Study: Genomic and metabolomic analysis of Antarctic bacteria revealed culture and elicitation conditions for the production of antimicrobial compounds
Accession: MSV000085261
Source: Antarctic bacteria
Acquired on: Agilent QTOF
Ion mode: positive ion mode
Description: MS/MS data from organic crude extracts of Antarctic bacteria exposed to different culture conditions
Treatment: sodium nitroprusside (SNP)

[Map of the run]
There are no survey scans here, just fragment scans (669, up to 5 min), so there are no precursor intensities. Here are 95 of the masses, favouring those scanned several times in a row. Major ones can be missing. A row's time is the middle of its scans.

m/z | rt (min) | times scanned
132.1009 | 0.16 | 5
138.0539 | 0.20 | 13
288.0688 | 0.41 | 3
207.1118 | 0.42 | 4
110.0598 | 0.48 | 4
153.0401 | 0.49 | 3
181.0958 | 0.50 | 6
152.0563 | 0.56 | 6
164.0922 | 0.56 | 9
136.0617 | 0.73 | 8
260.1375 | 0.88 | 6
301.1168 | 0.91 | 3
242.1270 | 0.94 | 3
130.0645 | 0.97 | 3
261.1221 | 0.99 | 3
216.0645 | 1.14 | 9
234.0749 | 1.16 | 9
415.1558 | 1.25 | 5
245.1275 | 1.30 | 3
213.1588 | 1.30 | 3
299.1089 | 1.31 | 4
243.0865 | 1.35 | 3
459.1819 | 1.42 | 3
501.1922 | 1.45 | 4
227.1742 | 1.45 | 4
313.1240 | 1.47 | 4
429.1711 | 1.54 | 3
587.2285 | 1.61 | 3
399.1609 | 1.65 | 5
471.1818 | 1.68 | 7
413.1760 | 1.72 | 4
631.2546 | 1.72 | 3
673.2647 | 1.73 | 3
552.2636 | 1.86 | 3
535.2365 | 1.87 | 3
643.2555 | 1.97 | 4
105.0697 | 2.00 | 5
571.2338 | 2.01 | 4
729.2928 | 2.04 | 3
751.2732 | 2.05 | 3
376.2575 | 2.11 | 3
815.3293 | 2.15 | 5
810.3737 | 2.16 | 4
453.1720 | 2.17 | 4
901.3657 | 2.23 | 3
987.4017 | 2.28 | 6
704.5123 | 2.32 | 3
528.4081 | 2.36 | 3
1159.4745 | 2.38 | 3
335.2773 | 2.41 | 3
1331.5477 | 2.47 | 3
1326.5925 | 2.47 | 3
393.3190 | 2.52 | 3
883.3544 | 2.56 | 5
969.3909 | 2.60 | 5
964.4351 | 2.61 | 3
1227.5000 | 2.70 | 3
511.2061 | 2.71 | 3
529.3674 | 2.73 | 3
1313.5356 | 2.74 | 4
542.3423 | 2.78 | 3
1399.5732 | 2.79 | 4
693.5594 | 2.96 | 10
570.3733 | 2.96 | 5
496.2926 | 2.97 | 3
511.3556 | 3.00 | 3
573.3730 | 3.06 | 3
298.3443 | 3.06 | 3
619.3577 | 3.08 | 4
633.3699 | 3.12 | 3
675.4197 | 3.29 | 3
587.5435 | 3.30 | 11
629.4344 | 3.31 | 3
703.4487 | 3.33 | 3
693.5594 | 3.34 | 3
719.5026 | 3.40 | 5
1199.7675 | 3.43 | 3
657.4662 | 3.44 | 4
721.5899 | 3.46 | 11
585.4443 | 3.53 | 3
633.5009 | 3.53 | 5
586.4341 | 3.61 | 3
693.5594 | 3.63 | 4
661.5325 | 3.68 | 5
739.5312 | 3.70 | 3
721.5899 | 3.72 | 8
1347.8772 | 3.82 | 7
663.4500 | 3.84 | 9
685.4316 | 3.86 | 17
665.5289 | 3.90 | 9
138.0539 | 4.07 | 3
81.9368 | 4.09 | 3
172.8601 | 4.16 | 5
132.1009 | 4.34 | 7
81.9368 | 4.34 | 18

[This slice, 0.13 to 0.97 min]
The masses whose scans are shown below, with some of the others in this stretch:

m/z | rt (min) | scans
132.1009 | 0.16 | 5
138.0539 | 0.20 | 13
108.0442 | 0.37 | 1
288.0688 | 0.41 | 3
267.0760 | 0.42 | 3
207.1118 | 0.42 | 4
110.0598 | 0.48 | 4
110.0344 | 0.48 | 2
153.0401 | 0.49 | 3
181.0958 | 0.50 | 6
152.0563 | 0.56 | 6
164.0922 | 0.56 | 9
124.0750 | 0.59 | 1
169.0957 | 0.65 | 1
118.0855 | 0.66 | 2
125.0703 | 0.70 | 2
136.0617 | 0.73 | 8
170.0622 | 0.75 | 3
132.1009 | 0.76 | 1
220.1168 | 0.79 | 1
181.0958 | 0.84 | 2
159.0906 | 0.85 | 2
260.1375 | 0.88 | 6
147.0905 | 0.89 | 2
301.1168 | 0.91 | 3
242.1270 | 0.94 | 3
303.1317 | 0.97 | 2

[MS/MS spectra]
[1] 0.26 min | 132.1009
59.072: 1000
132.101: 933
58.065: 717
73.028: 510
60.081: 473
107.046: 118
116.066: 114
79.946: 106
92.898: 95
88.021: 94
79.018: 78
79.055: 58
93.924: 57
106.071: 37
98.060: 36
C6H14NO2+; most likely C6H13NO2 as [M+H]+. No structure assigned. (p = 0.88).
Ranked candidates for C6H13NO2 [M+H]+: Beta-alanine betaine, C[N+](C)(C)CCC(=O)[O-] 0.55 | none of these 0.45
Assigned peaks: 58.065 C3H8N+ loss of C3H6O2 | 60.081 C3H10N+ loss of C3H4O2 | 73.028 C3H5O2+ loss of C3H9N | 79.055 C6H7+ loss of 2 H2O + NH3 | 132.101 precursor

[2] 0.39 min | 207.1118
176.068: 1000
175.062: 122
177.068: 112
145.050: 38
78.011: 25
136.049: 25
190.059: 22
C11H15N2O2+; most likely C11H14N2O2 as [M+H]+. No structure assigned. (p = 0.72).
Assigned peaks: 176.068 C10H10NO2+ loss of CH5N

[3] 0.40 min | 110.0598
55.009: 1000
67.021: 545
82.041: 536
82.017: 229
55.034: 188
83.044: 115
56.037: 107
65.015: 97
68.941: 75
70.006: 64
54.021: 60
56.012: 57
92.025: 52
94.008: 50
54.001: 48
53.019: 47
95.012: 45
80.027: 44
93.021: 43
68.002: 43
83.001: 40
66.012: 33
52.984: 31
Ion formula C6H8NO+; adduct and structure open.

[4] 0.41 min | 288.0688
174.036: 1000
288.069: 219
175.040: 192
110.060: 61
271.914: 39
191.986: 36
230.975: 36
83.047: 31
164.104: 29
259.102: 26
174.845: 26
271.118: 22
Ranked ion formulas (unconfirmed): C15H14NO3S+, score 0.59. The first would be C15H13NO3S as [M+H]+. If C15H14NO3S+: assigned ions: 174.036 C10H8NS+, 110.060 C6H8NO+.

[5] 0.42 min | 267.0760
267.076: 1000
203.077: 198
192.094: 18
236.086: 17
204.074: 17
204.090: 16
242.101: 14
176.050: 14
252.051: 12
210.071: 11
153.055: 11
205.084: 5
Tentative composition C10H16N2NaO3S+. A better scan would help confirm this. (p = 0.69).
Ranked candidates for C10H16N2O3S [M+Na]+: Cyclo(L-Pro-OMet), C[S+]([O-])CCC1NC(=O)C2CCCN2C1=O 0.26 | none of these 0.74
Assigned peaks: 153.055 C8H9O3+ | 176.050 C8H11NNaS+ loss of C2H5NO3 | 203.077 C9H12N2NaO2+ loss of CH4OS | 267.076 precursor

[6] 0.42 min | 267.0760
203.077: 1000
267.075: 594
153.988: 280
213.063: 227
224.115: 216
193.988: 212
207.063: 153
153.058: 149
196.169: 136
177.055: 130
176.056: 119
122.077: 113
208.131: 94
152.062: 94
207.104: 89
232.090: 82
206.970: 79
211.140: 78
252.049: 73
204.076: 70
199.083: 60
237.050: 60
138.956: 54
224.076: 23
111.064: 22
Tentative composition C10H16N2NaO3S+. A better scan would help confirm this. (p = 0.69).
Ranked candidates for C10H16N2O3S [M+Na]+: Cyclo(L-Pro-OMet), C[S+]([O-])CCC1NC(=O)C2CCCN2C1=O 0.26 | none of these 0.74
Assigned peaks: 138.956 C2N2NaO2S+ | 153.058 C5H13O3S+ | 193.988 C6H5NNaO3S+ loss of C4H11N | 203.077 C9H12N2NaO2+ loss of CH4OS | 267.075 precursor

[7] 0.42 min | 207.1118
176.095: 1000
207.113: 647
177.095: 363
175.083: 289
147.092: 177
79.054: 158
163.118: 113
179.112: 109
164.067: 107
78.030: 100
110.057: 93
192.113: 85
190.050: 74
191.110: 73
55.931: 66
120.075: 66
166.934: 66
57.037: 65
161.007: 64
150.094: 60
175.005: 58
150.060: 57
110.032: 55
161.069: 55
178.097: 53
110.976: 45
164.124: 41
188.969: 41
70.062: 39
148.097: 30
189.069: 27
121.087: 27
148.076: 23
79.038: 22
Tentative composition C11H15N2O2+. (p = 0.63).
Assigned peaks: 79.054 C6H7+ | 147.092 C9H11N2+ loss of C2H4O2 | 161.069 C9H9N2O+ loss of C2H6O | 207.113 precursor

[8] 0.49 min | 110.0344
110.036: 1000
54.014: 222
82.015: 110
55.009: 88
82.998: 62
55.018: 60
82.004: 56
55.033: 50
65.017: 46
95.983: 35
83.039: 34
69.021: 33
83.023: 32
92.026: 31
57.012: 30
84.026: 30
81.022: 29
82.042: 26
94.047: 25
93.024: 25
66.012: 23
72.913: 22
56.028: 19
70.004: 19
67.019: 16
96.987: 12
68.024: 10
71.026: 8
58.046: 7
Tentative composition C4H4N3O+. A better scan would help confirm this.

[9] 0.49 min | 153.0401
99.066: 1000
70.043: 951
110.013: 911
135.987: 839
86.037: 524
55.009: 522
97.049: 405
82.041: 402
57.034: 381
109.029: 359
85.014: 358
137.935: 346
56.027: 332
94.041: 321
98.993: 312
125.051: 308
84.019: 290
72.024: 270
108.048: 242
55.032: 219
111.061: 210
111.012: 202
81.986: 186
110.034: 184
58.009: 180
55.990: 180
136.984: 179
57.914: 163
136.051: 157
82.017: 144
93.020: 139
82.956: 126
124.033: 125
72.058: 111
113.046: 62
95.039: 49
Neutral losses: HNCO to 110.034, C2H4O2 to 93.020. Low-mass fragments fit 97.049 C3H5N4+.

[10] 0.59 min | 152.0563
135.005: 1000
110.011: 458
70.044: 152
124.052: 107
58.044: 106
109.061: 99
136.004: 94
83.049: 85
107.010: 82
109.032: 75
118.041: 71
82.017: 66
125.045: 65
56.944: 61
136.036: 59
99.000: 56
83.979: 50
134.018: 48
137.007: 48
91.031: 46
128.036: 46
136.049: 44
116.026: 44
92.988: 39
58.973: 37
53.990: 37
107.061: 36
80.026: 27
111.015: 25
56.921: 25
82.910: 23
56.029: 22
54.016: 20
Ion formula C5H6N5O+; adduct and structure open. A better scan would help confirm this. Much of the strong signal is not assigned to this ion.

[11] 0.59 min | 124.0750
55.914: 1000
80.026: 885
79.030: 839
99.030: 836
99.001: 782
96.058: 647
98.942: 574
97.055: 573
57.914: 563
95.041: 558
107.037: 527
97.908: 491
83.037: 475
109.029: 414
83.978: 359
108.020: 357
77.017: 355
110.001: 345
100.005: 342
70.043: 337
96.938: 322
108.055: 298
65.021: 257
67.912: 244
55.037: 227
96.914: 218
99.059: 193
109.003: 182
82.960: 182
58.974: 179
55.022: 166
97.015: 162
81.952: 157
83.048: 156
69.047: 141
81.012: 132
Tentative composition C7H10NO+.

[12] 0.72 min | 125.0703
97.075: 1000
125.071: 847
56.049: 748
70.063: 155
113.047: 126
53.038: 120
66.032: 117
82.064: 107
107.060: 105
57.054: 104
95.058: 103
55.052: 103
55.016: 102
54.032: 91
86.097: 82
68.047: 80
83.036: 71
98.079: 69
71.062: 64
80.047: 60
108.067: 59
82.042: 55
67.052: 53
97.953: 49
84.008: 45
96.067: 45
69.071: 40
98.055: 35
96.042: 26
C6H9N2O+; most likely C6H8N2O as [M+H]+. No structure assigned. (p = 0.98).
Ranked candidates for C6H8N2O [M+H]+: 3,5-dimethyl-1H-pyridazin-6-one, Cc1cc(C)c(=O)[nH]n1 0.24 | 2,6-dimethyl-2H-pyrazin-5-one, CC1=NC(C)C=NC1=O 0.06 | 2-hydroxy-3,6-dimethylpyrazine, Cc1cnc(C)c(=O)[nH]1 0.04 | none of these 0.66
Assigned peaks: 53.038 C4H5+ loss of C2H4N2O | 54.032 C3H4N+ loss of C3H5NO | 55.016 C3H3O+ loss of C3H6N2 | 56.049 C3H6N+ loss of C3H3NO | 66.032 C4H4N+ loss of C2H5NO | 67.052 C5H7+ loss of CH2N2O | 71.062 C3H7N2+ loss of C3H2O | 82.064 C5H8N+ loss of HNCO | 97.075 C5H9N2+ loss of CO | 107.060 C6H7N2+ loss of H2O | 125.071 precursor

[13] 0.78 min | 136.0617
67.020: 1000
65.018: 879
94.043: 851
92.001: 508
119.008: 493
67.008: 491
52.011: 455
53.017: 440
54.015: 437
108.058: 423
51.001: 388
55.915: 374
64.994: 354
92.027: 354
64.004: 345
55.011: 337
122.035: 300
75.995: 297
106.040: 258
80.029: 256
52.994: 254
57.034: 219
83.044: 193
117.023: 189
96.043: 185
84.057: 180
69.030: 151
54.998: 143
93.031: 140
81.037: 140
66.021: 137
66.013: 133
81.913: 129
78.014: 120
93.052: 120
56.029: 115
Tentative composition C5H6N5+. Much of the strong signal is not assigned to this ion.

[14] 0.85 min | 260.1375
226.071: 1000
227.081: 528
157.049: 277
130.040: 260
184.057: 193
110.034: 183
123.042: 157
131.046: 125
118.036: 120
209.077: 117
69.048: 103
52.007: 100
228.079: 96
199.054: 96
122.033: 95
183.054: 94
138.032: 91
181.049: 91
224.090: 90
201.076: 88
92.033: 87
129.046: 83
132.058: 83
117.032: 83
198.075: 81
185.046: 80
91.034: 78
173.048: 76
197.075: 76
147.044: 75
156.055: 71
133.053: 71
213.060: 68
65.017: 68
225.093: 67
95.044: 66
Ranked ion formulas (unconfirmed): C14H18N3O2+, score 0.09.

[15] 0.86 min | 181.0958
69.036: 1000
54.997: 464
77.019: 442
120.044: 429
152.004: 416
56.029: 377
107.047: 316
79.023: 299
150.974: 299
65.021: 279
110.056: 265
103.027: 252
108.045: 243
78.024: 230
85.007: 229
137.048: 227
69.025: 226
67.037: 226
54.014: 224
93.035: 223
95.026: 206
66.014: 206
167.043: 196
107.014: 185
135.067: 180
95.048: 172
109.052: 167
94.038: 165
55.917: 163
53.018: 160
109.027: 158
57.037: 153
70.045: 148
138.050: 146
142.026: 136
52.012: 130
Tentative composition C9H13N2O2+. A better scan would help confirm this. Much of the strong signal is not assigned to this ion.

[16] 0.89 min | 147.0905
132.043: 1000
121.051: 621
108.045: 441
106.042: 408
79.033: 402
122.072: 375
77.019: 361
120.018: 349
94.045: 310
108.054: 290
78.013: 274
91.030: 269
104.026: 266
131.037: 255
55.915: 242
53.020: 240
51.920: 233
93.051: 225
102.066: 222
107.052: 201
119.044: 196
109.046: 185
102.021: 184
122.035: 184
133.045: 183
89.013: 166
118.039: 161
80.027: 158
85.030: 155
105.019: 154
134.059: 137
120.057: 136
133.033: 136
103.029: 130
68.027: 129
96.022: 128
Tentative composition C9H11N2+. A better scan would help confirm this.

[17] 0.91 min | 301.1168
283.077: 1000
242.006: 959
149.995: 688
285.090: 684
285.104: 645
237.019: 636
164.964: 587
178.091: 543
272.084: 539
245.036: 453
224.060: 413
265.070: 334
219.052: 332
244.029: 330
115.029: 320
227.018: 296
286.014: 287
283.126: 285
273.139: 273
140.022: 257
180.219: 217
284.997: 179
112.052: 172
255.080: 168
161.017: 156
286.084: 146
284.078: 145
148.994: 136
Tentative composition C16H17N2O4+. A better scan would help confirm this.

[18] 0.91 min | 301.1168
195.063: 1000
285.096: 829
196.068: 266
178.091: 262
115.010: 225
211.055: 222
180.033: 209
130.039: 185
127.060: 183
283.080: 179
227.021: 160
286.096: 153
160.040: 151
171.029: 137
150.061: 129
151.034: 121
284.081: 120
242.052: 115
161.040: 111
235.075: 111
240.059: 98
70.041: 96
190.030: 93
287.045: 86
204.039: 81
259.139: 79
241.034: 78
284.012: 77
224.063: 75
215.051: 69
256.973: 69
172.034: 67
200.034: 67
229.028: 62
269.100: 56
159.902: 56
Tentative composition C16H17N2O4+. A better scan would help confirm this.

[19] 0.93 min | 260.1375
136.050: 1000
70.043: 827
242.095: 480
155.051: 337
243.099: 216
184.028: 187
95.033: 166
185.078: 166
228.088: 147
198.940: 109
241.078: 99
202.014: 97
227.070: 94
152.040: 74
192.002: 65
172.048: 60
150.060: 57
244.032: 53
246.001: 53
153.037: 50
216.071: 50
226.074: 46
Tentative composition C14H18N3O2+. Another ion of the same compound would help confirm this.

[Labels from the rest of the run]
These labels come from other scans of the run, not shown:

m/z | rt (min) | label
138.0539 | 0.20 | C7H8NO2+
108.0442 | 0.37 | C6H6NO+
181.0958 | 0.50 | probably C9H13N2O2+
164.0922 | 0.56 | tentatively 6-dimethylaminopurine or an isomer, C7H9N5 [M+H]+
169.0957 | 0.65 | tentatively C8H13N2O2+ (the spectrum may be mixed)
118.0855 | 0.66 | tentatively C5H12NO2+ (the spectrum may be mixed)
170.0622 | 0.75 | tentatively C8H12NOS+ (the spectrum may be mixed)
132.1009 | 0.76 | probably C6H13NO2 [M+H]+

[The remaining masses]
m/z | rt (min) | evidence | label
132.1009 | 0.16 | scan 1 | probably C6H13NO2 [M+H]+
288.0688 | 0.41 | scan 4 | unknown
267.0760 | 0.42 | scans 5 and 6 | tentatively C10H16N2NaO3S+
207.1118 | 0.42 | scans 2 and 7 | probably C11H14N2O2 [M+H]+
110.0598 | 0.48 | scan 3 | probably C6H8NO+
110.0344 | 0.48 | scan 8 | tentatively C4H4N3O+
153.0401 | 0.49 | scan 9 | unknown
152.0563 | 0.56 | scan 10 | probably C5H6N5O+ (the spectrum may be mixed)
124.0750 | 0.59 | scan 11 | tentatively C7H10NO+
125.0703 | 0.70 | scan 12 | probably C6H8N2O [M+H]+
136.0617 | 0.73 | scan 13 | tentatively C5H6N5+ (the spectrum may be mixed)
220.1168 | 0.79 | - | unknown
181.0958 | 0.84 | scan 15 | tentatively C9H13N2O2+ (the spectrum may be mixed)
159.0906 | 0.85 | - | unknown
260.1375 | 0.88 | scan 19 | tentatively C14H18N3O2+
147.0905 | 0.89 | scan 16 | tentatively C9H11N2+
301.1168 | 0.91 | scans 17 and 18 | tentatively C16H17N2O4+
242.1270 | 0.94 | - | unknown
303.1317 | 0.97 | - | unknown